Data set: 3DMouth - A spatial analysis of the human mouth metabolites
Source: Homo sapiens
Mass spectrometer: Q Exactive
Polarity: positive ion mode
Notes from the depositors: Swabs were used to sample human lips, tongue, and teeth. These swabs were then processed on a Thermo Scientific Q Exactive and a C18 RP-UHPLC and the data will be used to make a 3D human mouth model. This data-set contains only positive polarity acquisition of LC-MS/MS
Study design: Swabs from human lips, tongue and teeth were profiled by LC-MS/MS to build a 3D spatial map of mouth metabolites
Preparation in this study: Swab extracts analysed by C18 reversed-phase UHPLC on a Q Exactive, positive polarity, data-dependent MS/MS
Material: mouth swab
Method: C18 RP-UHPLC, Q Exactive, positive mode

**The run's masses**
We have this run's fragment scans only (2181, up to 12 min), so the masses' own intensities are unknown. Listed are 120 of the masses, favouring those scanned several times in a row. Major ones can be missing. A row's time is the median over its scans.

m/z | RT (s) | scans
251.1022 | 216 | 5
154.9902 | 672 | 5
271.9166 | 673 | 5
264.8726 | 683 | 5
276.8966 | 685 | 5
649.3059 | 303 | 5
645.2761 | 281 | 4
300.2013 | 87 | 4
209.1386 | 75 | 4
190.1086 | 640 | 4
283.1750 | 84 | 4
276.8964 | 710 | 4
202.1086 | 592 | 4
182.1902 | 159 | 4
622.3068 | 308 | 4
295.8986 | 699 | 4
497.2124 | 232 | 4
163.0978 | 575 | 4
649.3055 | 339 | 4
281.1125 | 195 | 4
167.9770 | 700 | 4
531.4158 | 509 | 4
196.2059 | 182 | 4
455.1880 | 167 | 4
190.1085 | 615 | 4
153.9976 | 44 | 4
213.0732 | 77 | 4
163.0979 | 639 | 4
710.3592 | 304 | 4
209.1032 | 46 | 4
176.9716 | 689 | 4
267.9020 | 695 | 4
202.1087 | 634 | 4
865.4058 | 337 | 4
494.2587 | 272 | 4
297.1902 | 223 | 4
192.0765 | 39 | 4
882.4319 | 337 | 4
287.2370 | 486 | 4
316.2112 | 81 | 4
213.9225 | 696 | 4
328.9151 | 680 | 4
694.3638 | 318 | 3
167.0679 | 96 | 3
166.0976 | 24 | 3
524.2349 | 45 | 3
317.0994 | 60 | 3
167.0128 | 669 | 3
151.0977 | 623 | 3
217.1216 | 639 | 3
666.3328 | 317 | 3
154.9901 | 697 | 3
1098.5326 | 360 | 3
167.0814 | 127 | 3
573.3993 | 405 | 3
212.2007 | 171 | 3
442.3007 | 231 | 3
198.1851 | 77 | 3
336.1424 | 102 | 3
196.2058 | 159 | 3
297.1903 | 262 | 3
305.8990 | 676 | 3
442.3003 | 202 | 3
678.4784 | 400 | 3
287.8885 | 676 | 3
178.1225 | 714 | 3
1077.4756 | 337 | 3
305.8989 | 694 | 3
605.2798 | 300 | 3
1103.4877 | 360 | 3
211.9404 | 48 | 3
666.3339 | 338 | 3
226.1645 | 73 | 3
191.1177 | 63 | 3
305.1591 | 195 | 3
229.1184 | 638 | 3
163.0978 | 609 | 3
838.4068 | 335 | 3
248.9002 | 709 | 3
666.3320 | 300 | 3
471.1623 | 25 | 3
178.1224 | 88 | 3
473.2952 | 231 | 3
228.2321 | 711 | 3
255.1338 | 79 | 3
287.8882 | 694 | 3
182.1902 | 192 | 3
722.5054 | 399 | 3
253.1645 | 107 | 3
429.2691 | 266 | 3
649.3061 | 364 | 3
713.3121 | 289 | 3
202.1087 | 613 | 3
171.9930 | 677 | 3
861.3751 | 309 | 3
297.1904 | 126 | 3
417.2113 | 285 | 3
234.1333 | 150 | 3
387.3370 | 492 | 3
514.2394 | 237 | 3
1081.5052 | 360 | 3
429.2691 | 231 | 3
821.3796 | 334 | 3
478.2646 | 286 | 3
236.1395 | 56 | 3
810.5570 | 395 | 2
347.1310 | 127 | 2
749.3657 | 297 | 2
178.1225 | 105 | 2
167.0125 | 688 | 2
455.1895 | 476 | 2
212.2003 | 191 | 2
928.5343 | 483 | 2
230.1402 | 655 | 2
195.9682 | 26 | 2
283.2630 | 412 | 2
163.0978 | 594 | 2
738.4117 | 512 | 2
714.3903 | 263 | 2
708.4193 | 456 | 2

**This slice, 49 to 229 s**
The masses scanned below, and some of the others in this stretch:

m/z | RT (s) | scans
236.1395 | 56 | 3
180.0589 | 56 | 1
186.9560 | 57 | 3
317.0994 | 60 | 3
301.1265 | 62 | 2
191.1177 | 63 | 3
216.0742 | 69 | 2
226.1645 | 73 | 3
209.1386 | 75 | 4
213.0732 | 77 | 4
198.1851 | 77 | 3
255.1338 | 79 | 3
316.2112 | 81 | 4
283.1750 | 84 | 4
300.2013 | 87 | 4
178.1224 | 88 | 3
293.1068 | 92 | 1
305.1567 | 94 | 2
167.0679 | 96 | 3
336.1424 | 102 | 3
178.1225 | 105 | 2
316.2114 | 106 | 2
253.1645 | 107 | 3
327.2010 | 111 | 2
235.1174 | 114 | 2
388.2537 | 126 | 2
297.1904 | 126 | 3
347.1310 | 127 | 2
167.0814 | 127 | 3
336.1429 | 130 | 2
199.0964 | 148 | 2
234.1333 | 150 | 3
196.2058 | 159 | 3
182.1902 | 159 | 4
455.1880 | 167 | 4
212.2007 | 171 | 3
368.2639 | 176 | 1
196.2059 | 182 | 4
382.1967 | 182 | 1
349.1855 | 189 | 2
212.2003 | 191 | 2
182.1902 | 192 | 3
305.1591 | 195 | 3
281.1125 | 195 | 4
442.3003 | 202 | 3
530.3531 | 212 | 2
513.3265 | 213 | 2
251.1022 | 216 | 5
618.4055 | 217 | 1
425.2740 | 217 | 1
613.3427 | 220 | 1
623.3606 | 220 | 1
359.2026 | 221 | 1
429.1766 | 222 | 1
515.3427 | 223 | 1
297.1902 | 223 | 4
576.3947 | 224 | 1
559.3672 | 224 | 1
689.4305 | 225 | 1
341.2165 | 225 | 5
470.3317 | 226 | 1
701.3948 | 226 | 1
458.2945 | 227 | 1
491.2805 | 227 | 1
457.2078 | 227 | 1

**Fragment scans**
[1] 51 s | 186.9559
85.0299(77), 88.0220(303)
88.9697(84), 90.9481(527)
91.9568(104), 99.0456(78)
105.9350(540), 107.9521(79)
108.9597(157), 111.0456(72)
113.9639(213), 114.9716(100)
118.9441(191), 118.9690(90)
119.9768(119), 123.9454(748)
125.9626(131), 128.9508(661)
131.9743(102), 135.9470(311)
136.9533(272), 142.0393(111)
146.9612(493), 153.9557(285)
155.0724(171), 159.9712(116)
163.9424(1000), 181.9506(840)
Reads as inorganic or metal-containing ion. Confidence 0.80.

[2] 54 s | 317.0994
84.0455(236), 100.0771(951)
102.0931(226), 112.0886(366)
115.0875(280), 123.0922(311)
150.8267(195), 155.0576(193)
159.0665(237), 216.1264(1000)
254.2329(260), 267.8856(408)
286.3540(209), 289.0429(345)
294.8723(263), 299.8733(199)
Fragments with one fitting formula: 123.0922 C7H11N2+, 115.0875 C5H11N2O+. Formula: undetermined. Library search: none.

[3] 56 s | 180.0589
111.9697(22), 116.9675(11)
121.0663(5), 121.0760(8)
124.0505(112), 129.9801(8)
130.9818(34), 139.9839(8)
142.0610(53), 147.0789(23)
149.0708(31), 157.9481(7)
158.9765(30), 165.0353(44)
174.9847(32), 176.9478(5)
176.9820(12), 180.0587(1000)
Fragments with one fitting formula: 121.0760 C7H9N2+. Formula: undetermined. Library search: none.

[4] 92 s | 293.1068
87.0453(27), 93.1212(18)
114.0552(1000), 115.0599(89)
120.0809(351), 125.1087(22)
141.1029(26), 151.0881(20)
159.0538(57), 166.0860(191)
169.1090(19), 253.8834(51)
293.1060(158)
Tentative formulas, best first: C13H17N4O2S+ 0.56. The first would be C13H16N4O2S as [M+H]+. Assuming C13H17N4O2S+: fragment formulas: 166.0860 C9H12NO2+, 120.0809 C8H10N+, 114.0552 C5H8NO2+. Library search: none.

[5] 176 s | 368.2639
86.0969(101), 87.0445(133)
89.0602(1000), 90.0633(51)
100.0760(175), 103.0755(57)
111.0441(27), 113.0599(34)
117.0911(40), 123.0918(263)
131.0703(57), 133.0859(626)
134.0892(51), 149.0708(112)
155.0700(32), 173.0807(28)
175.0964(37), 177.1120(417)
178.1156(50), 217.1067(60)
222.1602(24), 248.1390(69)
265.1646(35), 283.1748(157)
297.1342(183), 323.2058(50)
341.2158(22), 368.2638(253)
Ion formula C17H38NO7+; adduct and structure open. This ion alone may not settle the call. Confidence 0.90.
Fragment ions: m/z 86.0969 C5H12N+; m/z 87.0445 C4H7O2+; m/z 89.0602 C4H9O2+; m/z 100.0760 C5H10NO+; m/z 103.0755 C5H11O2+; m/z 131.0703 C6H11O3+; m/z 177.1120 C8H17O4+; m/z 283.1748 C12H27O7+ (C5H11N lost); m/z 323.2058 C15H31O7+ (C2H7N lost); m/z 368.2638 C17H38NO7+ precursor

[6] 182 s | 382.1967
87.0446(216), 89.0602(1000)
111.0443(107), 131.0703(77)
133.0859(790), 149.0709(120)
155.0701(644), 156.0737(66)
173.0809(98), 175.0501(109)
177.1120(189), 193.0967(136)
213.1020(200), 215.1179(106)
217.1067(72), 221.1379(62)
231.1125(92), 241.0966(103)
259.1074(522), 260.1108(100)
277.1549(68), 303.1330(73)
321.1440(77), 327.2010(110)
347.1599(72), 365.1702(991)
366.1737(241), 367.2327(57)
Ion formula probably C18H28N3O6+. Confidence 0.75.
Fragment ions: m/z 87.0446 C4H7O2+; m/z 89.0602 C4H9O2+; m/z 111.0443 C6H7O2+; m/z 131.0703 C6H11O3+; m/z 149.0709 C8H9N2O+; m/z 173.0809 C8H13O4+; m/z 175.0501 C9H7N2O2+; m/z 177.1120 C8H17O4+; m/z 193.0967 C10H13N2O2+; m/z 215.1179 C13H15N2O+; m/z 217.1067 C10H17O5+; m/z 231.1125 C13H15N2O2+; m/z 277.1549 C15H21N2O3+; m/z 321.1440 C16H21N2O5+ (C2H7NO lost); m/z 347.1599 C18H23N2O5+ (H2O + NH3 lost); m/z 365.1702 C18H25N2O6+ (NH3 lost)

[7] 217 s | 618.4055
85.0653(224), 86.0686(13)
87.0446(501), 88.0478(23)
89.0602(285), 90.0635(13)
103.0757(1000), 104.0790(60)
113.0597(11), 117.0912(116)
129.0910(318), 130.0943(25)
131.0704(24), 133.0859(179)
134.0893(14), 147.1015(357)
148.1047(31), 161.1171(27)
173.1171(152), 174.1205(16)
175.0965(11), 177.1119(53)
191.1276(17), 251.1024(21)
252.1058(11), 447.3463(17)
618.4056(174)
[M+NH4]+ of C28H56O13; best candidate, uncertain: C=CCOCCOCCOCCOCCOCCOCCOCCOCCOCCOCCOCCOCCOC. Confidence 0.58. Class: Organooxygen compounds.
Chance of each structure for C28H56O13 [M+NH4]+: C=CCOCCOCCOCCOCCOCCOCCOCCOCCOCCOCCOCCOCCOC 0.58; COCCOCCOCCOCCOCCOCCOCCOCCOCCOCCOCCOC1CCCCO1 0.05; C=COCCCOCCOCCOCCOCCOCCOCCOCCOCCOCCOCCOCCOC 0.03; other 0.34
Fragment ions: m/z 85.0653 C5H9O+; m/z 87.0446 C4H7O2+; m/z 89.0602 C4H9O2+; m/z 103.0757 C5H11O2+; m/z 117.0912 C6H13O2+; m/z 129.0910 C7H13O2+; m/z 147.1015 C7H15O3+; m/z 173.1171 C9H17O3+; m/z 177.1119 C8H17O4+; m/z 618.4056 C28H60NO13+ precursor

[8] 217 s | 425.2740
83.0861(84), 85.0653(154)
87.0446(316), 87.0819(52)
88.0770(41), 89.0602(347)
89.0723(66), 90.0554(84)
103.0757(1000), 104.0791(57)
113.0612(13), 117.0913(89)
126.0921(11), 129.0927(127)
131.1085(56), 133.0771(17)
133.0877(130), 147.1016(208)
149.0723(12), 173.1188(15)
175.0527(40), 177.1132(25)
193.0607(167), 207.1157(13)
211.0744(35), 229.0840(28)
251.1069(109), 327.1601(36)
Likely formula C20H40O9 ([M+H]+, ion C20H41O9+). Confidence 0.90.
Chance of each structure for C20H40O9 [M+H]+: C=CCOCCOCCOCCOCCOCCOCCOCCOCCOC 0.47; C=C(C)OCCOCCOCCOCCOCCOCCOCCOCCOC (in silico) 0.03; other 0.50
Fragment ions: m/z 83.0861 C6H11+; m/z 85.0653 C5H9O+; m/z 87.0446 C4H7O2+; m/z 89.0602 C4H9O2+; m/z 103.0757 C5H11O2+; m/z 117.0913 C6H13O2+; m/z 147.1016 C7H15O3+

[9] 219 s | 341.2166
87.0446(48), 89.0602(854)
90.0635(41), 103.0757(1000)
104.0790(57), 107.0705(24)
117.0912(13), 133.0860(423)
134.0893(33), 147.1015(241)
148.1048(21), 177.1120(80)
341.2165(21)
Tentatively COCCOCCOCCOCCOCCOCCOCCO or a related isomer (C15H32O8, [M+H]+). Confidence 0.52.
Chance of each structure for C15H32O8 [M+H]+: COCCOCCOCCOCCOCCOCCOCCO 0.50; other 0.50
Fragment ions: m/z 87.0446 C4H7O2+; m/z 89.0602 C4H9O2+; m/z 103.0757 C5H11O2+; m/z 147.1015 C7H15O3+; m/z 177.1120 C8H17O4+; m/z 341.2165 C15H33O8+ precursor

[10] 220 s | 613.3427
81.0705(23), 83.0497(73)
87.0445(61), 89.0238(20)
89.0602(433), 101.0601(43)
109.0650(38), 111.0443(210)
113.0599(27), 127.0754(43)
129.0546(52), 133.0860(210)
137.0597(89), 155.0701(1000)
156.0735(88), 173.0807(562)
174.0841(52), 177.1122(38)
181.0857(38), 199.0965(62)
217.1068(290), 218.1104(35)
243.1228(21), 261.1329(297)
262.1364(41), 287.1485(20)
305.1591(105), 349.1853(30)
Likely formula C28H52O14 ([M+H]+, ion C28H53O14+). Confidence 0.90.
Fragment ions: m/z 83.0497 C5H7O+; m/z 87.0445 C4H7O2+; m/z 89.0602 C4H9O2+; m/z 101.0601 C5H9O2+; m/z 111.0443 C6H7O2+; m/z 127.0754 C7H11O2+; m/z 129.0546 C6H9O3+; m/z 137.0597 C8H9O2+; m/z 173.0807 C8H13O4+; m/z 199.0965 C10H15O4+; m/z 217.1068 C10H17O5+; m/z 261.1329 C12H21O6+; m/z 305.1591 C14H25O7+

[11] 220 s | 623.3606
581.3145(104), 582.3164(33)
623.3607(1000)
Appears at about the same time as scan 7, and together they fit one molecule, C28H56O13, as [M+NH4]+ there and [M+Na]+ here. That would make the ion C28H56NaO13+.
Fragment ions: m/z 581.3145 C25H50NaO13+ (C3H6 lost); m/z 623.3607 C28H56NaO13+ precursor

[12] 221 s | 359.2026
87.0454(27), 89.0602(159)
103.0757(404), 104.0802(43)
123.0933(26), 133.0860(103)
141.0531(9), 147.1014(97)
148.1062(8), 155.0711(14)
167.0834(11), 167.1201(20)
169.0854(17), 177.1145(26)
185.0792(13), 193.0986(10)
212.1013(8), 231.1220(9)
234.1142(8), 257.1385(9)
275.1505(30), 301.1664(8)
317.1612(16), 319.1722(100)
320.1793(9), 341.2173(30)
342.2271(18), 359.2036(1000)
Likely formula C16H32O7 ([M+Na]+, ion C16H32NaO7+). Confidence 0.81. Class: Organooxygen compounds.
Fragment ions: m/z 89.0602 C4H9O2+; m/z 103.0757 C5H11O2+; m/z 147.1014 C7H15O3+; m/z 169.0854 C9H13O3+; m/z 275.1505 C13H23O6+; m/z 319.1722 C13H28NaO7+ (C3H4 lost); m/z 359.2036 C16H32NaO7+ precursor

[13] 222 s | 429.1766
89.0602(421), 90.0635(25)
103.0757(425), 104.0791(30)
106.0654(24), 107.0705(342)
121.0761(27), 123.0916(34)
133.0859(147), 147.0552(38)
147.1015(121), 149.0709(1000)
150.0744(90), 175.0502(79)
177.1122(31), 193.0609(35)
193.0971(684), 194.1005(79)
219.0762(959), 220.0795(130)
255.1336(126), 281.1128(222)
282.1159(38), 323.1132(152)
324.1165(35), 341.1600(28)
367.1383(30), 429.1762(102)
Ion formula probably C21H25N4O6+. Confidence 0.56.
Chance of each structure for C21H24N4O6 [M+H]+: Cc1ccc(NC(=O)Nc2ccc(C)c(NC(=O)OCCOCCO)c2)cc1N=C=O (in silico) 0.14; other 0.86
Fragment ions: m/z 103.0757 C5H11O2+; m/z 107.0705 C4H11O3+; m/z 147.1015 C7H15O3+; m/z 149.0709 C8H9N2O+; m/z 175.0502 C9H7N2O2+; m/z 193.0971 C10H13N2O2+; m/z 219.0762 C11H11N2O3+; m/z 255.1336 C12H19N2O4+; m/z 281.1128 C13H17N2O5+; m/z 323.1132 C17H15N4O3+; m/z 429.1762 C21H25N4O6+ precursor

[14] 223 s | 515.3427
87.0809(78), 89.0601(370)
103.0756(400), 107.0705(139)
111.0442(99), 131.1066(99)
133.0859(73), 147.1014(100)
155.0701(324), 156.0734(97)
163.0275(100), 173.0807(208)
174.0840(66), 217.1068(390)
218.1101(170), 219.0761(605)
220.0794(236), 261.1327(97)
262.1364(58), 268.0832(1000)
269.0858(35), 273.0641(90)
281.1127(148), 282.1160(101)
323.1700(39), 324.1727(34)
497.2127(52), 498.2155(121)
Ion formula probably C24H51O11+. Some main peaks are unassigned, so the spectrum may be mixed.

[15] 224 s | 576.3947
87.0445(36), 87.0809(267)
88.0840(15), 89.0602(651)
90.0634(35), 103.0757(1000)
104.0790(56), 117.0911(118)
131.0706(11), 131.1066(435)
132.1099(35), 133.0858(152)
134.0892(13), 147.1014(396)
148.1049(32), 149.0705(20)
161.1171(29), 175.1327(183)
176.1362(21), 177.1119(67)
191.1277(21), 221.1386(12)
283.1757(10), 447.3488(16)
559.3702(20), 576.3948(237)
Likely formula C26H54O12 ([M+NH4]+, ion C26H58NO12+). Confidence 0.72. Class: Organooxygen compounds.
Chance of each structure for C26H54O12 [M+NH4]+: COCCOCCOCCOCCOCCOCCOCCOCCOCCOCCOCCOC(C)C 0.28; CCCOCCOCCOCCOCCOCCOCCOCCOCCOCCOCCOCCOC 0.10; CCOCCOCCOCCOCCOCCOCCOCCOCCOCCOCCOCCOCC 0.03; other 0.59
Fragment ions: m/z 87.0809 C5H11O+; m/z 89.0602 C4H9O2+; m/z 103.0757 C5H11O2+; m/z 117.0911 C6H13O2+; m/z 131.1066 C7H15O2+; m/z 147.1014 C7H15O3+; m/z 175.1327 C9H19O3+; m/z 177.1119 C8H17O4+; m/z 576.3948 C26H58NO12+ precursor

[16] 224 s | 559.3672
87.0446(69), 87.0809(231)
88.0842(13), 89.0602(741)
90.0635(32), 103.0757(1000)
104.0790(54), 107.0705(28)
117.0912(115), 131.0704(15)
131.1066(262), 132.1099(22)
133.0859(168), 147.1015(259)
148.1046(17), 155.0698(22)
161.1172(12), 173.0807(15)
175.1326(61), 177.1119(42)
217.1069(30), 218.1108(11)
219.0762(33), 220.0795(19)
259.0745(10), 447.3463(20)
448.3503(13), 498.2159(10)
Elutes with scan 15, and together they fit one molecule, C26H54O12, as [M+NH4]+ there and [M+H]+ here. So this ion is probably C26H55O12+.
Chance of each structure for C26H54O12 [M+H]+: COCCOCCOCCOCCOCCOCCOCCOCCOCCOCCOCCOC(C)C 0.24; CCCOCCOCCOCCOCCOCCOCCOCCOCCOCCOCCOCCOC 0.16; other 0.60
Fragment ions: m/z 87.0446 C4H7O2+; m/z 87.0809 C5H11O+; m/z 89.0602 C4H9O2+; m/z 103.0757 C5H11O2+; m/z 117.0912 C6H13O2+; m/z 131.1066 C7H15O2+; m/z 147.1015 C7H15O3+; m/z 175.1326 C9H19O3+; m/z 177.1119 C8H17O4+

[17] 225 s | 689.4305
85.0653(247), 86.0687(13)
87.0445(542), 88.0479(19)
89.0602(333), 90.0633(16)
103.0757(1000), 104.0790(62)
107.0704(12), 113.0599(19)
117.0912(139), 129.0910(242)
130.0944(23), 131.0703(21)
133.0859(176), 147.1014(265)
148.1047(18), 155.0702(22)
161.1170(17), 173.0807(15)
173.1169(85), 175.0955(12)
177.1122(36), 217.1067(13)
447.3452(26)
Ion formula probably C32H65O15+. Confidence 0.86.
Fragment ions: m/z 85.0653 C5H9O+; m/z 87.0445 C4H7O2+; m/z 89.0602 C4H9O2+; m/z 103.0757 C5H11O2+; m/z 117.0912 C6H13O2+; m/z 129.0910 C7H13O2+; m/z 147.1014 C7H15O3+; m/z 173.1169 C9H17O3+

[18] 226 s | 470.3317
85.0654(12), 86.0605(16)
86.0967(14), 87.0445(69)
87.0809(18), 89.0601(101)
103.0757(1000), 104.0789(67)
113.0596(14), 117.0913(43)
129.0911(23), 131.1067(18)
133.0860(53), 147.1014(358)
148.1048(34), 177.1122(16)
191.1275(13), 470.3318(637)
Ion formula probably C22H48NO9+. This ion alone may not settle the call. Confidence 0.74.
Fragment ions: m/z 87.0445 C4H7O2+; m/z 89.0601 C4H9O2+; m/z 103.0757 C5H11O2+; m/z 117.0913 C6H13O2+; m/z 147.1014 C7H15O3+; m/z 470.3318 C22H48NO9+ precursor

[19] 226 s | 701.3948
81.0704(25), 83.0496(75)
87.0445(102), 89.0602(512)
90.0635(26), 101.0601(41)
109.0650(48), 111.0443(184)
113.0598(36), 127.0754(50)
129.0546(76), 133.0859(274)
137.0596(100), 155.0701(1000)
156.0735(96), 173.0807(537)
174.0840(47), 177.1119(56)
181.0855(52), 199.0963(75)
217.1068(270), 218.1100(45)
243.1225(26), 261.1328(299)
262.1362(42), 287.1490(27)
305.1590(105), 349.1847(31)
Ion formula probably C32H61O16+. Confidence 0.85.
Fragment ions: m/z 83.0496 C5H7O+; m/z 87.0445 C4H7O2+; m/z 89.0602 C4H9O2+; m/z 101.0601 C5H9O2+; m/z 109.0650 C7H9O+; m/z 111.0443 C6H7O2+; m/z 127.0754 C7H11O2+; m/z 129.0546 C6H9O3+; m/z 137.0596 C8H9O2+; m/z 173.0807 C8H13O4+; m/z 177.1119 C8H17O4+; m/z 181.0855 C10H13O3+; m/z 199.0963 C10H15O4+; m/z 217.1068 C10H17O5+; m/z 261.1328 C12H21O6+; m/z 305.1590 C14H25O7+

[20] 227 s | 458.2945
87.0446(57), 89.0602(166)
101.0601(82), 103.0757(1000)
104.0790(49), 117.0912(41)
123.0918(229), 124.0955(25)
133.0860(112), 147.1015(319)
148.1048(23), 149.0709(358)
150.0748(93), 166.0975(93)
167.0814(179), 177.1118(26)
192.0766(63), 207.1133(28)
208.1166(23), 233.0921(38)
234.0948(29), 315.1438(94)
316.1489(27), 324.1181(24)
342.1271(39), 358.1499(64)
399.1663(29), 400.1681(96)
Fragments with one fitting formula: 166.0975 C8H12N3O+, 123.0918 C7H11N2+, 103.0757 C5H11O2+, 101.0601 C5H9O2+, 89.0602 C4H9O2+, 87.0446 C4H7O2+. Possible markers: 89.0602 (polyethylene glycol unit). Formula: undetermined. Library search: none.

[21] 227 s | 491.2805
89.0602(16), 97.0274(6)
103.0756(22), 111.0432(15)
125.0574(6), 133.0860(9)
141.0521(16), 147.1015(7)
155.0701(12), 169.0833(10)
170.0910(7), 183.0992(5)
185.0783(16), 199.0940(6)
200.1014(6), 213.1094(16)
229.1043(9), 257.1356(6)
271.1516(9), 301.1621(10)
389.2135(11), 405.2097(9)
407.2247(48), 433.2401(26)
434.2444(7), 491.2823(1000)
Ion formula probably C22H44NaO10+. Confidence 0.69.
Fragment ions: m/z 89.0602 C4H9O2+; m/z 103.0756 C5H11O2+; m/z 125.0574 C5H10NaO2+; m/z 141.0521 C5H10NaO3+; m/z 147.1015 C7H15O3+; m/z 169.0833 C7H14NaO3+; m/z 183.0992 C8H16NaO3+; m/z 185.0783 C7H14NaO4+; m/z 199.0940 C8H16NaO4+; m/z 213.1094 C9H18NaO4+; m/z 229.1043 C9H18NaO5+; m/z 257.1356 C11H22NaO5+; m/z 271.1516 C12H24NaO5+; m/z 301.1621 C13H26NaO6+; m/z 405.2097 C17H34NaO9+ (C5H10O lost); m/z 407.2247 C17H36NaO9+ (C5H8O lost); m/z 433.2401 C19H38NaO9+ (C3H6O lost); m/z 491.2823 C22H44NaO10+ precursor

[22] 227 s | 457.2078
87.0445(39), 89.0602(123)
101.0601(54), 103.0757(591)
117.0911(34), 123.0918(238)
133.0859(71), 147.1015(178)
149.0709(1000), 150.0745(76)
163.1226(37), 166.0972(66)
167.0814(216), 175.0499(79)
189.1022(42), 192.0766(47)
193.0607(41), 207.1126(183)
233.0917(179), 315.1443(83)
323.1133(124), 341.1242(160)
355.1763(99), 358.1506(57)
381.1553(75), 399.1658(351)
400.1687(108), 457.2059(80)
Fragments with one fitting formula: 166.0972 C8H12N3O+, 123.0918 C7H11N2+, 103.0757 C5H11O2+, 101.0601 C5H9O2+, 89.0602 C4H9O2+. Tentative formulas, best first: C23H29N4O6+ 0.49. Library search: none.

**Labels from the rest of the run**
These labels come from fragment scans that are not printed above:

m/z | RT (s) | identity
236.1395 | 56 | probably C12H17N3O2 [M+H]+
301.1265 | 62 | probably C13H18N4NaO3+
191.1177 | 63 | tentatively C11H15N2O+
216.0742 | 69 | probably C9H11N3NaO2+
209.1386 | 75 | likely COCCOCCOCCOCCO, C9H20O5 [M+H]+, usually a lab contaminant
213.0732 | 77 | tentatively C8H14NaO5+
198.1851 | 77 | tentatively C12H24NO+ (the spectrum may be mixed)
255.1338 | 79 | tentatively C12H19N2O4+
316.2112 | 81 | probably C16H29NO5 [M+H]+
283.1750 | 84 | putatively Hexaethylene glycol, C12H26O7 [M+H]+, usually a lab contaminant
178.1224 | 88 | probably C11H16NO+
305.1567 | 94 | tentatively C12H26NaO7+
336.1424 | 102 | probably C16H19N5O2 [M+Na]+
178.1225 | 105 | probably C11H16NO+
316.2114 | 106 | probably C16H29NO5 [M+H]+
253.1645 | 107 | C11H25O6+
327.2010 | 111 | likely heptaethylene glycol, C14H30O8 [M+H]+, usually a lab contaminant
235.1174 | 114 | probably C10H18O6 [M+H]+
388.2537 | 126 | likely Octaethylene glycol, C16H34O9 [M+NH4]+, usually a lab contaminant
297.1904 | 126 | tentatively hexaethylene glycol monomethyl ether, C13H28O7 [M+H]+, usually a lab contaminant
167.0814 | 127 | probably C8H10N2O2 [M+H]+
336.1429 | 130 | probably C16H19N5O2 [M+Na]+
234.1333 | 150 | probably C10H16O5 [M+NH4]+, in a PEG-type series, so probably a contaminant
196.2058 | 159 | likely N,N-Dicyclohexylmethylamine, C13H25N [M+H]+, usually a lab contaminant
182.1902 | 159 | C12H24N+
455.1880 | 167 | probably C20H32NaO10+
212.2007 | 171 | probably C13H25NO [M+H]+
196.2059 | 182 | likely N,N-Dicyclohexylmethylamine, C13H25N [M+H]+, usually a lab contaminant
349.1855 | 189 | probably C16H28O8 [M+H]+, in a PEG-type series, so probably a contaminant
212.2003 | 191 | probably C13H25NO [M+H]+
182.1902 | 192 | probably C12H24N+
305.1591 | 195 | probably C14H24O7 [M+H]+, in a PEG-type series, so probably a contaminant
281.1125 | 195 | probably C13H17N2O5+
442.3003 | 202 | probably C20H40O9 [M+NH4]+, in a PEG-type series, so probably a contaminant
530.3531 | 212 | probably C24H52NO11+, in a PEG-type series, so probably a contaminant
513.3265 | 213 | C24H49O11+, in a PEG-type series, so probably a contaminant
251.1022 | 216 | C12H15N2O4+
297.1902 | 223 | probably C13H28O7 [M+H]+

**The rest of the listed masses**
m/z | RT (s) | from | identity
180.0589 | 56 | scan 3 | no label
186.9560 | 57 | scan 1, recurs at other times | probably an inorganic or metal-containing ion (perhaps background, or a peak's tail)
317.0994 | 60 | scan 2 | no label
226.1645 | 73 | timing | probably [M+NH4]+ of the molecule that gives 209.1386 (likely COCCOCCOCCOCCO), usually a lab contaminant
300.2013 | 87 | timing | probably [M+NH4]+ of the molecule that gives 283.1750 (putatively Hexaethylene glycol), usually a lab contaminant
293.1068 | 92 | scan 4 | no label
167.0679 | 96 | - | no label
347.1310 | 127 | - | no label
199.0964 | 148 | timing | probably [M+H-H2O]+ of the molecule that gives 234.1333 (C10H16O5), in a PEG-type series, so probably a contaminant
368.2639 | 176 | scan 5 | probably C17H38NO7+
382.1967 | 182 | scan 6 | tentatively C18H28N3O6+
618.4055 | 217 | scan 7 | tentatively C=CCOCCOCCOCCOCCOCCOCCOCCOCCOCCOCCOCCOCCOC, C28H56O13 [M+NH4]+, usually a lab contaminant
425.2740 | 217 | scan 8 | probably C20H40O9 [M+H]+, in a PEG-type series, so probably a contaminant
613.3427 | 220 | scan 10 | probably C28H52O14 [M+H]+, in a PEG-type series, so probably a contaminant
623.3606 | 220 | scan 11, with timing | probably [M+Na]+ of the molecule that gives 618.4055 (tentatively C=CCOCCOCCOCCOCCOCCOCCOCCOCCOCCOCCOCCOCCOC), usually a lab contaminant
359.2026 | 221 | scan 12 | probably C16H32O7 [M+Na]+
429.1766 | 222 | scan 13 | tentatively C21H25N4O6+
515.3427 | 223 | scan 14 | tentatively C24H51O11+ (the spectrum may be mixed)
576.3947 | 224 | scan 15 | probably C26H54O12 [M+NH4]+, in a PEG-type series, so probably a contaminant
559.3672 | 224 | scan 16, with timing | probably [M+H]+ of the molecule that gives 576.3947 (C26H54O12), in a PEG-type series, so probably a contaminant
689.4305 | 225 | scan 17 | tentatively C32H65O15+, in a PEG-type series, so probably a contaminant
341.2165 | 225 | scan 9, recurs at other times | tentatively COCCOCCOCCOCCOCCOCCOCCO or an isomer, C15H32O8 [M+H]+, usually a lab contaminant (perhaps background, or a peak's tail)
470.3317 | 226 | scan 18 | tentatively C22H48NO9+, in a PEG-type series, so probably a contaminant
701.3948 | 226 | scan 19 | tentatively C32H61O16+, in a PEG-type series, so probably a contaminant
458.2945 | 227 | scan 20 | no label
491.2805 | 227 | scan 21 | tentatively C22H44NaO10+
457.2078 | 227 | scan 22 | no label

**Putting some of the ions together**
- At 75 s, 2 masses probably come from one molecule, likely COCCOCCOCCOCCO (C9H20O5), usually a lab contaminant: 209.1386 [M+H]+ and 226.1645 [M+NH4]+.
- At 84 s, 2 masses probably come from one molecule, putatively Hexaethylene glycol (C12H26O7), usually a lab contaminant: 283.1750 [M+H]+ and 300.2013 [M+NH4]+.
- At 150 s, 2 masses probably come from one molecule, C10H16O5, in a PEG-type series, so probably a contaminant: 234.1333 [M+NH4]+ and 199.0964 [M+H-H2O]+.
- At 217 s, 2 masses probably come from one molecule, tentatively C=CCOCCOCCOCCOCCOCCOCCOCCOCCOCCOCCOCCOCCOC (C28H56O13), usually a lab contaminant: 618.4055 [M+NH4]+ and 623.3606 [M+Na]+.
- At 224 s, 2 masses probably come from one molecule, C26H54O12, in a PEG-type series, so probably a contaminant: 576.3947 [M+NH4]+ and 559.3672 [M+H]+.